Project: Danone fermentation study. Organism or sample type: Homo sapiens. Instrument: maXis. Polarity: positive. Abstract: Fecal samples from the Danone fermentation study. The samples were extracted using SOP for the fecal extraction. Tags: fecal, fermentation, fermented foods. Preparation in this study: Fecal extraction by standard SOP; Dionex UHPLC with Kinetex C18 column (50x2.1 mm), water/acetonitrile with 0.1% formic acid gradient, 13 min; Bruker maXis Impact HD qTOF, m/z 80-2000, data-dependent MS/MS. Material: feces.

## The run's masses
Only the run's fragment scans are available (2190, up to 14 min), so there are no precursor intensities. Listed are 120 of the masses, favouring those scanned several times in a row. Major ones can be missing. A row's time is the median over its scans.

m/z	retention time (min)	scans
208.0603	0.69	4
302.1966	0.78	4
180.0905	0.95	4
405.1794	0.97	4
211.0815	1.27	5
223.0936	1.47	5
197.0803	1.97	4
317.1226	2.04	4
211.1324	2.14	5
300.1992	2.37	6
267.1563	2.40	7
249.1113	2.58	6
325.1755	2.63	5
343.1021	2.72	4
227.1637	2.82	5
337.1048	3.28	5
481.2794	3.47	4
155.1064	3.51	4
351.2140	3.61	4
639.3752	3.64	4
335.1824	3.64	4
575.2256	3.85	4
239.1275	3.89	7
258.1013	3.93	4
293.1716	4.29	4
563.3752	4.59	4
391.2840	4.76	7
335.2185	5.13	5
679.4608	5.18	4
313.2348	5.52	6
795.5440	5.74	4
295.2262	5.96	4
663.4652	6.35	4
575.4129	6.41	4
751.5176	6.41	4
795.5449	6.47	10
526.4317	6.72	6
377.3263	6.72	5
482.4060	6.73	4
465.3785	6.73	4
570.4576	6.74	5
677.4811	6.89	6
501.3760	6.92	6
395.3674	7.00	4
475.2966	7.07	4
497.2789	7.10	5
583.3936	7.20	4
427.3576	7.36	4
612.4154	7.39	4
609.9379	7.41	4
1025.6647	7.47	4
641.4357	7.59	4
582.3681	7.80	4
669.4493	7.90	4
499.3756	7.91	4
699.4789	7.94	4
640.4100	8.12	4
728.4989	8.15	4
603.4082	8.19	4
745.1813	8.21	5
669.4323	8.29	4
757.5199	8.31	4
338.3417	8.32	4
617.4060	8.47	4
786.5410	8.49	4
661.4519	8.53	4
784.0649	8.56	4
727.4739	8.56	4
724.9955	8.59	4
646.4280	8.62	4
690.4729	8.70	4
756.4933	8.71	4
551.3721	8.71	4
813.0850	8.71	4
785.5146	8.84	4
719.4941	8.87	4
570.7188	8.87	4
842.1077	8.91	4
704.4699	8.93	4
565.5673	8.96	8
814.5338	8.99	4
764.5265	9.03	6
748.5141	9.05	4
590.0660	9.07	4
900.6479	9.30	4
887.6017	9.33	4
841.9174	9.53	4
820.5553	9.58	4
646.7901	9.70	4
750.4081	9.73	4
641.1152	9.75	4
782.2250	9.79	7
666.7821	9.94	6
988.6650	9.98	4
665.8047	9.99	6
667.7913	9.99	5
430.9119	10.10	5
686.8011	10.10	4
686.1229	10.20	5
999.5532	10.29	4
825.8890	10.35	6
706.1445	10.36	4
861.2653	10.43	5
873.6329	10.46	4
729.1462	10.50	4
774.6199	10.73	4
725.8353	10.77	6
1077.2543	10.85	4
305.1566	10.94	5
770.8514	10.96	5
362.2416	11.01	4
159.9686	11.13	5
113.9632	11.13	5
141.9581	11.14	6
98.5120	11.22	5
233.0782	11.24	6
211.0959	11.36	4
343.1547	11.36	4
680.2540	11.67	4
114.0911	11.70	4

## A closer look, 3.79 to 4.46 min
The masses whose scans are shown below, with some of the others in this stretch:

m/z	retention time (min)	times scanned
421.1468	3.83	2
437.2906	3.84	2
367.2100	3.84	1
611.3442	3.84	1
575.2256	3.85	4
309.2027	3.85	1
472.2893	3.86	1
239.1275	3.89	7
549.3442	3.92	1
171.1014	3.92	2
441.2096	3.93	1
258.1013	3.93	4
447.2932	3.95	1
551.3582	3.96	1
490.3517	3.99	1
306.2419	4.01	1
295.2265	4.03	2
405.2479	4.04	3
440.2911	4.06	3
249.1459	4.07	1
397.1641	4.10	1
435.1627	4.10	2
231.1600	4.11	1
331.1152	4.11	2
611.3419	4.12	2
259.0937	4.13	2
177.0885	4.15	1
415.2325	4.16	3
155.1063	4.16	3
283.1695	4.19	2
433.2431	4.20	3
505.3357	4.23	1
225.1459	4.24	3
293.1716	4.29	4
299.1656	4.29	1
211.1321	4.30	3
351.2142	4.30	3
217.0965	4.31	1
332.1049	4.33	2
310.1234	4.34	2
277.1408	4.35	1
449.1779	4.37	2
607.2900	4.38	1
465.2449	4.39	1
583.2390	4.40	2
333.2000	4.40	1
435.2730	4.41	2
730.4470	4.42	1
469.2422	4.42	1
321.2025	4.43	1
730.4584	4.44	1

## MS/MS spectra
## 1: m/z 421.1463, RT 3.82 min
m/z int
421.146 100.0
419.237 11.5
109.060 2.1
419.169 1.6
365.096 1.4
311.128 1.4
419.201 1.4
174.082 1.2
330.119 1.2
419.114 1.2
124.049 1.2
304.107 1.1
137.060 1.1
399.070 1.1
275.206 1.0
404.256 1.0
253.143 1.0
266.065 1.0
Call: Composition C19H26NaO9+; not identified further. Another ion of the same compound would help confirm this.

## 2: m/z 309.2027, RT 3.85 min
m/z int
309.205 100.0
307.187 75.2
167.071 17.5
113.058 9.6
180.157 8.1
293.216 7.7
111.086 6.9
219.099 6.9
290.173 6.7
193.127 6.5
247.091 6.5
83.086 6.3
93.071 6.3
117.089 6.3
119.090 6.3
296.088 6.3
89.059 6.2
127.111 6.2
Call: Small ions: 89.059 C4H9O2+, 83.086 C6H11+.

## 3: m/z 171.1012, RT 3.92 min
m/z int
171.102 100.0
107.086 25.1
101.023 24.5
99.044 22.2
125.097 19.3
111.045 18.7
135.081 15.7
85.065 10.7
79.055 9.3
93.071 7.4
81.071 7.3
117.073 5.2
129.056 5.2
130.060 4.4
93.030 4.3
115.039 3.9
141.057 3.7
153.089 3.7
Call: Composition C9H15O3+; not identified further. This scan alone may not settle the call. Confidence 0.95.
Annotated peaks:
  171.102: C9H15O3+ (precursor)
  135.081: C9H11O+
  115.039: C5H7O3+
  107.086: C8H11+
  101.023: C4H5O3+
  99.044: C5H7O2+
  93.071: C7H9+
  85.065: C5H9O+

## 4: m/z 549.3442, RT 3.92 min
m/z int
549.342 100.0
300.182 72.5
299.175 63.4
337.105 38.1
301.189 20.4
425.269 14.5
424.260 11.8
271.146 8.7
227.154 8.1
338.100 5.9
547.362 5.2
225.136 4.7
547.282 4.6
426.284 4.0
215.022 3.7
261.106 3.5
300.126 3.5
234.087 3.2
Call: Likely formula C32H44N4O4 ([M+H]+, ion C32H45N4O4+). Confidence 0.86. Class: Tetrapyrroles and derivatives. This scan alone may not settle the call.
Annotated peaks:
  549.342: C32H45N4O4+ (precursor)
  425.269: C27H37O4+
  337.105: C18H15N3O4+•
  301.189: C18H25N2O2+
  300.182: C18H24N2O2+•
  299.175: C18H23N2O2+
  234.087: C11H12N3O3+
  227.154: C15H19N2+

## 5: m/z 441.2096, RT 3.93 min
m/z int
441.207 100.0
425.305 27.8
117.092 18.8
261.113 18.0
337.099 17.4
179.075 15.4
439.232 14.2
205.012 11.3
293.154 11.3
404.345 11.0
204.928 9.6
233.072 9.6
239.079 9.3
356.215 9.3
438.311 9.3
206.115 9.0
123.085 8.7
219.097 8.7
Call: Composition C20H34NaO9+; not identified further. Another ion of the same compound would help confirm this.

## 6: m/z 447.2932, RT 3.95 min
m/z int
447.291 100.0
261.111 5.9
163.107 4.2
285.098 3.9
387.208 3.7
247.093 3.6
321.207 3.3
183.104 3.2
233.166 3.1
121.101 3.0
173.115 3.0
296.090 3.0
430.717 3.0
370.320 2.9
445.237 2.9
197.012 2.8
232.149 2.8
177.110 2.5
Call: Ion formula probably C21H44NaO8+. Another ion of the same compound would help confirm this.

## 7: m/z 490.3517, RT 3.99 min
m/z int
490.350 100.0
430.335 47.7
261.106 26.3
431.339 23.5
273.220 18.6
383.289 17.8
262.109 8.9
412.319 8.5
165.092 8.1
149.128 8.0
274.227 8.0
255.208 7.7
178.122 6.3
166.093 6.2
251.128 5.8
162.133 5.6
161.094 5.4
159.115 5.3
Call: Ion formula probably C29H48NO5+.

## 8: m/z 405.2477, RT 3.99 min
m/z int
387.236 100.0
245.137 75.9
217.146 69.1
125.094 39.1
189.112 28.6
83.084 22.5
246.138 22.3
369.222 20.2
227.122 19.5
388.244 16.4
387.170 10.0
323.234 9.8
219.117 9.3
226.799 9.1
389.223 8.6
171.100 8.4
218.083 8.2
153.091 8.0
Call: Ion formula probably C20H37O8+. This scan alone may not settle the call. Confidence 0.84.
Annotated peaks:
  387.236: C20H35O7+
  245.137: C12H21O5+
  219.117: C17H15+
  189.112: C9H17O4+
  153.091: C9H13O2+

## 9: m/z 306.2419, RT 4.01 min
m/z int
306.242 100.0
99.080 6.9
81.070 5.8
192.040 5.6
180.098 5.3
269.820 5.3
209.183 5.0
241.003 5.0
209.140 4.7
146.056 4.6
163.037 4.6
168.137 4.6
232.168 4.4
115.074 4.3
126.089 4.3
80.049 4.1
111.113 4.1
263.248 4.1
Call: Ion formula probably C19H32NO2+.

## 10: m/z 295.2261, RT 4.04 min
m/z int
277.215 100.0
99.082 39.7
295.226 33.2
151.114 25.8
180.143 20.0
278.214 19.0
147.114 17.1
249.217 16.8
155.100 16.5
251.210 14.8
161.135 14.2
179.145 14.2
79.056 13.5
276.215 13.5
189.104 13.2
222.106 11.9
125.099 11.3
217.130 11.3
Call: Composition C18H31O3+; not identified further.

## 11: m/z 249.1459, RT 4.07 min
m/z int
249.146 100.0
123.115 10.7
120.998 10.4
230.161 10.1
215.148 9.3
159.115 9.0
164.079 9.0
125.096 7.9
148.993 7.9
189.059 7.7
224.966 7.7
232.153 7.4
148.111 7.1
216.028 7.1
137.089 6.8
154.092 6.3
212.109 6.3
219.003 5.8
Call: Composition C13H22NaO3+; not identified further. Another ion of the same compound would help confirm this.

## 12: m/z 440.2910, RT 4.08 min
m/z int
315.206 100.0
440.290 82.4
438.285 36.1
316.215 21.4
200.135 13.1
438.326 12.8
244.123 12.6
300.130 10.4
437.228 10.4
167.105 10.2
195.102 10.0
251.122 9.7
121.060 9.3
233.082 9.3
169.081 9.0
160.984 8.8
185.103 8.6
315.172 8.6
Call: Ion formula probably C26H38N3O3+. Confidence 0.63.
Annotated peaks:
  440.290: C26H38N3O3+ (precursor)
  316.215: C19H28N2O2+•
  315.206: C19H27N2O2+
  195.102: C11H15O3+
  167.105: C8H13N3O+•
  121.060: C3H9N2O3+

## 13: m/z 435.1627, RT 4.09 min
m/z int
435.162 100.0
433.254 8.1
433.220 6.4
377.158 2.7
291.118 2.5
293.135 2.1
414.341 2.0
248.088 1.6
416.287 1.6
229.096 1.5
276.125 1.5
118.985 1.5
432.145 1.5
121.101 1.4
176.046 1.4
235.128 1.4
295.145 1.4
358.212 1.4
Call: Ion formula probably C20H28NaO9+. This scan alone may not settle the call.

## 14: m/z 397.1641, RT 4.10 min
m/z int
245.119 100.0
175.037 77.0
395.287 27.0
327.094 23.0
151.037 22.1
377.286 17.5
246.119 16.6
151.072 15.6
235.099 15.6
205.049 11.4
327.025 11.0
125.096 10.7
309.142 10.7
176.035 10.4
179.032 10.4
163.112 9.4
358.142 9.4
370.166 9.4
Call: Small ions: 163.112 C11H15O+.

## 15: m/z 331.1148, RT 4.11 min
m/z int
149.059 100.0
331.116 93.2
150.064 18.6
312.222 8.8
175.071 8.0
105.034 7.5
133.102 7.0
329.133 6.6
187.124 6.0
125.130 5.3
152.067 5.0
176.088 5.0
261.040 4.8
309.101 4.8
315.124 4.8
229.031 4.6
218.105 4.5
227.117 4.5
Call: Ion formula probably C16H20NaO6+. Confidence 0.61.
Annotated peaks:
  331.116: C16H20NaO6+ (precursor)
  149.059: C9H9O2+
  105.034: C7H5O+

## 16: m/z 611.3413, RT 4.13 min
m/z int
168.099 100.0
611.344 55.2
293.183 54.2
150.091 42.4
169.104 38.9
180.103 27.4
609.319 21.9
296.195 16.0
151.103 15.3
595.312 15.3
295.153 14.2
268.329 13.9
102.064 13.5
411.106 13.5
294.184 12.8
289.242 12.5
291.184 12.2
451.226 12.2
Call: Ion formula probably C33H47N4O7+. This scan alone may not settle the call.

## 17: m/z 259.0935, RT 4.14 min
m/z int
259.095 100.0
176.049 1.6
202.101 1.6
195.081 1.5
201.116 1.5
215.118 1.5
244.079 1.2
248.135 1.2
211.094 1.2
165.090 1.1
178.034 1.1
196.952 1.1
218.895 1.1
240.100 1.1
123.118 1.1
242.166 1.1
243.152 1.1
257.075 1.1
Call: Ion formula probably C13H16NaO4+. This scan alone may not settle the call.

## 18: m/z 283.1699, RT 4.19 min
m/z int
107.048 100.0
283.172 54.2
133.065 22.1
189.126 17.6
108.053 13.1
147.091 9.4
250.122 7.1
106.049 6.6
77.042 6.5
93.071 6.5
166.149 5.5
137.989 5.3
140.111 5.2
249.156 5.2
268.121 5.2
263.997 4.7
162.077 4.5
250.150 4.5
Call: Small ions: 93.071 C7H9+.

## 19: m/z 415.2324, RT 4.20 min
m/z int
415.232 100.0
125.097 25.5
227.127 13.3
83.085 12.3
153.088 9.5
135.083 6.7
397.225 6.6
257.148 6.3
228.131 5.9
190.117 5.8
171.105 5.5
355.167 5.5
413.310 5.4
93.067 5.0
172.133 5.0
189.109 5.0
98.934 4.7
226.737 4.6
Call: Composition C21H35O8+; not identified further. This scan alone may not settle the call.

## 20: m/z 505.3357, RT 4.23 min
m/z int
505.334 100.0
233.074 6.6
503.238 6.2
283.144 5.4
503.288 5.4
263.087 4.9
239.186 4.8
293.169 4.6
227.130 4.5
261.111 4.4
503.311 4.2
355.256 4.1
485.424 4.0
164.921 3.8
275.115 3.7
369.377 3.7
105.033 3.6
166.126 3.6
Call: Ion formula probably C24H50NaO9+. Another ion of the same compound would help confirm this.

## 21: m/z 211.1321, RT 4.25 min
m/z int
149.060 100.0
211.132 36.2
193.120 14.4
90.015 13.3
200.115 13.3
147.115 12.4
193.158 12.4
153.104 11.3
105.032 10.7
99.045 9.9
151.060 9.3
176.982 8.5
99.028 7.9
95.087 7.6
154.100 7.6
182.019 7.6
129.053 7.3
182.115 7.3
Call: Likely formula C12H18O3 ([M+H]+, ion C12H19O3+). This scan alone may not settle the call. Confidence 0.92.
Annotated peaks:
  211.132: C12H19O3+ (precursor)
  149.060: C9H9O2+
  129.053: C6H9O3+

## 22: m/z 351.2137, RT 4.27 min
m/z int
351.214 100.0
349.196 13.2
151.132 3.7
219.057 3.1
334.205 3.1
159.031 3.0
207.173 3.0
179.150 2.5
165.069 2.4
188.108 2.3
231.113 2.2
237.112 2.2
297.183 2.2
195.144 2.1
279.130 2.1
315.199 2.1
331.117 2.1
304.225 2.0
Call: Ion formula probably C18H32NaO5+. Another ion of the same compound would help confirm this.

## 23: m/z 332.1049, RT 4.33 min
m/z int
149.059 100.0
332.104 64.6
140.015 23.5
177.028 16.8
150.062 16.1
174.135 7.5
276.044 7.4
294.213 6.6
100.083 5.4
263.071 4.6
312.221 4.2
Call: Ion formula probably C18H19ClNO3+. This scan alone may not settle the call. Confidence 0.77.
Annotated peaks:
  332.104: C18H19ClNO3+ (precursor)
  149.059: C9H9O2+

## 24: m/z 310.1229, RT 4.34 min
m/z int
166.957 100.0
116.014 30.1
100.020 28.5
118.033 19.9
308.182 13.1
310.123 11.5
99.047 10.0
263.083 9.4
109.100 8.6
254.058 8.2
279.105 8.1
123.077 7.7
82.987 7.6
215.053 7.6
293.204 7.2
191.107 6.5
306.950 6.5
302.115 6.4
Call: Ion formula probably C12H25NO4PS+. This scan alone may not settle the call.

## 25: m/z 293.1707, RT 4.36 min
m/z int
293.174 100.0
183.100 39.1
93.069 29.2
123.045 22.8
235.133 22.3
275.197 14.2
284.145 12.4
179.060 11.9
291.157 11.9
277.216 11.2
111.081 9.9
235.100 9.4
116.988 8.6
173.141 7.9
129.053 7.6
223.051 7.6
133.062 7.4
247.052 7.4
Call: Ion formula probably C15H26NaO4+. This scan alone may not settle the call.

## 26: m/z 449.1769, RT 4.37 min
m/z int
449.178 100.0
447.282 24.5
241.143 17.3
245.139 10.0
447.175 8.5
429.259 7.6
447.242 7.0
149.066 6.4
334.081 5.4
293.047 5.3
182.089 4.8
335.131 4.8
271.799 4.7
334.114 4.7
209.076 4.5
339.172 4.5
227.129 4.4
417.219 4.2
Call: Ion formula probably C21H30NaO9+. This scan alone may not settle the call.

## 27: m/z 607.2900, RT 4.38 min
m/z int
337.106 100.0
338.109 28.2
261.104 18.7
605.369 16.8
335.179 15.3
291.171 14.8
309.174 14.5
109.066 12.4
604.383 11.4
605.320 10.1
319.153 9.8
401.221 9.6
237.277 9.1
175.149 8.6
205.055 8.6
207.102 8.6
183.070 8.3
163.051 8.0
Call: Ion formula probably C33H44NaO9+. This scan alone may not settle the call.

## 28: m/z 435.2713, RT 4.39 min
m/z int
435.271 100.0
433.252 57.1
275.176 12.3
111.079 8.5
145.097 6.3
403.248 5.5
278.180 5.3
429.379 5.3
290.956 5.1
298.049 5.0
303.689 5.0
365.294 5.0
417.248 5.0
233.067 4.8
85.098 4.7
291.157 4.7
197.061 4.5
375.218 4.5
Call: Ion formula probably C25H39O6+. This scan alone may not settle the call.

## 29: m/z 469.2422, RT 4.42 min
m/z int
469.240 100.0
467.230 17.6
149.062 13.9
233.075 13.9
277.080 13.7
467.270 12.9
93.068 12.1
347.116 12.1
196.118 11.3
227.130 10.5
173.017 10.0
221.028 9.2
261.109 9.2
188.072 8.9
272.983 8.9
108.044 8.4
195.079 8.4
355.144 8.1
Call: Ion formula probably C22H38NaO9+. Another ion of the same compound would help confirm this.

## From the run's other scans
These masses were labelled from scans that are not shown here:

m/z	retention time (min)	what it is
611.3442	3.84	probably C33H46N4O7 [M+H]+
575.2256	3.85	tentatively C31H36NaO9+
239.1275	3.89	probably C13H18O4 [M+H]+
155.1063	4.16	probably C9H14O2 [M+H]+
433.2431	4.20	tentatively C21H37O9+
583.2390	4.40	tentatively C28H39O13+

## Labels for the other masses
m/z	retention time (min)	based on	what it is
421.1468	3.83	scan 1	probably C19H26NaO9+
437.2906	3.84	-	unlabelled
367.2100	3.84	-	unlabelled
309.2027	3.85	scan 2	unlabelled
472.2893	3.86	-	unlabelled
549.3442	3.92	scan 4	probably C32H44N4O4 [M+H]+
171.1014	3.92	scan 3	probably C9H15O3+
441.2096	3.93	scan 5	probably C20H34NaO9+
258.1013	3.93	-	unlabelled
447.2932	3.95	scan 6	tentatively C21H44NaO8+
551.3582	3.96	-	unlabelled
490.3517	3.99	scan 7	tentatively C29H48NO5+
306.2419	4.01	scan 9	tentatively C19H32NO2+
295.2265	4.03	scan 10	probably C18H31O3+
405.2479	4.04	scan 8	tentatively C20H37O8+
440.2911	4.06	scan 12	tentatively C26H38N3O3+
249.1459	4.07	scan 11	probably C13H22NaO3+
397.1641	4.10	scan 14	unlabelled
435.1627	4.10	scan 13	tentatively C20H28NaO9+
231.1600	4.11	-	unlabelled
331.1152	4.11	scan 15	tentatively C16H20NaO6+
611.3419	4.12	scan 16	tentatively C33H47N4O7+
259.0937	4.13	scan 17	tentatively C13H16NaO4+
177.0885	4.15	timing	probably [M+Na]+ of the molecule that gives 155.1063 (C9H14O2)
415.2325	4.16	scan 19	probably C21H35O8+
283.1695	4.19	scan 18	unlabelled
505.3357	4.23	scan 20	tentatively C24H50NaO9+
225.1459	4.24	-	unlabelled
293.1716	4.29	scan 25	tentatively C15H26NaO4+
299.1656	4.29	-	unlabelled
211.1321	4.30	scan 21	probably C12H18O3 [M+H]+
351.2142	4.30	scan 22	tentatively C18H32NaO5+
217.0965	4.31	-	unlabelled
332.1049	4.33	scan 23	tentatively C18H19ClNO3+
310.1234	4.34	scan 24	tentatively C12H25NO4PS+
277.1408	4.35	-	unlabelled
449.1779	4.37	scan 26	tentatively C21H30NaO9+
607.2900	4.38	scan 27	tentatively C33H44NaO9+
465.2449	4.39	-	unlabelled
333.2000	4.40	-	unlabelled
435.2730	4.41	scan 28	tentatively C25H39O6+
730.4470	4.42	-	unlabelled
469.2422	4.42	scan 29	tentatively C22H38NaO9+
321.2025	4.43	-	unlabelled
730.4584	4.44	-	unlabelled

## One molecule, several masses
- At 4.16 min, 2 masses probably come from one molecule, C9H14O2: 155.1063 [M+H]+ and 177.0885 [M+Na]+.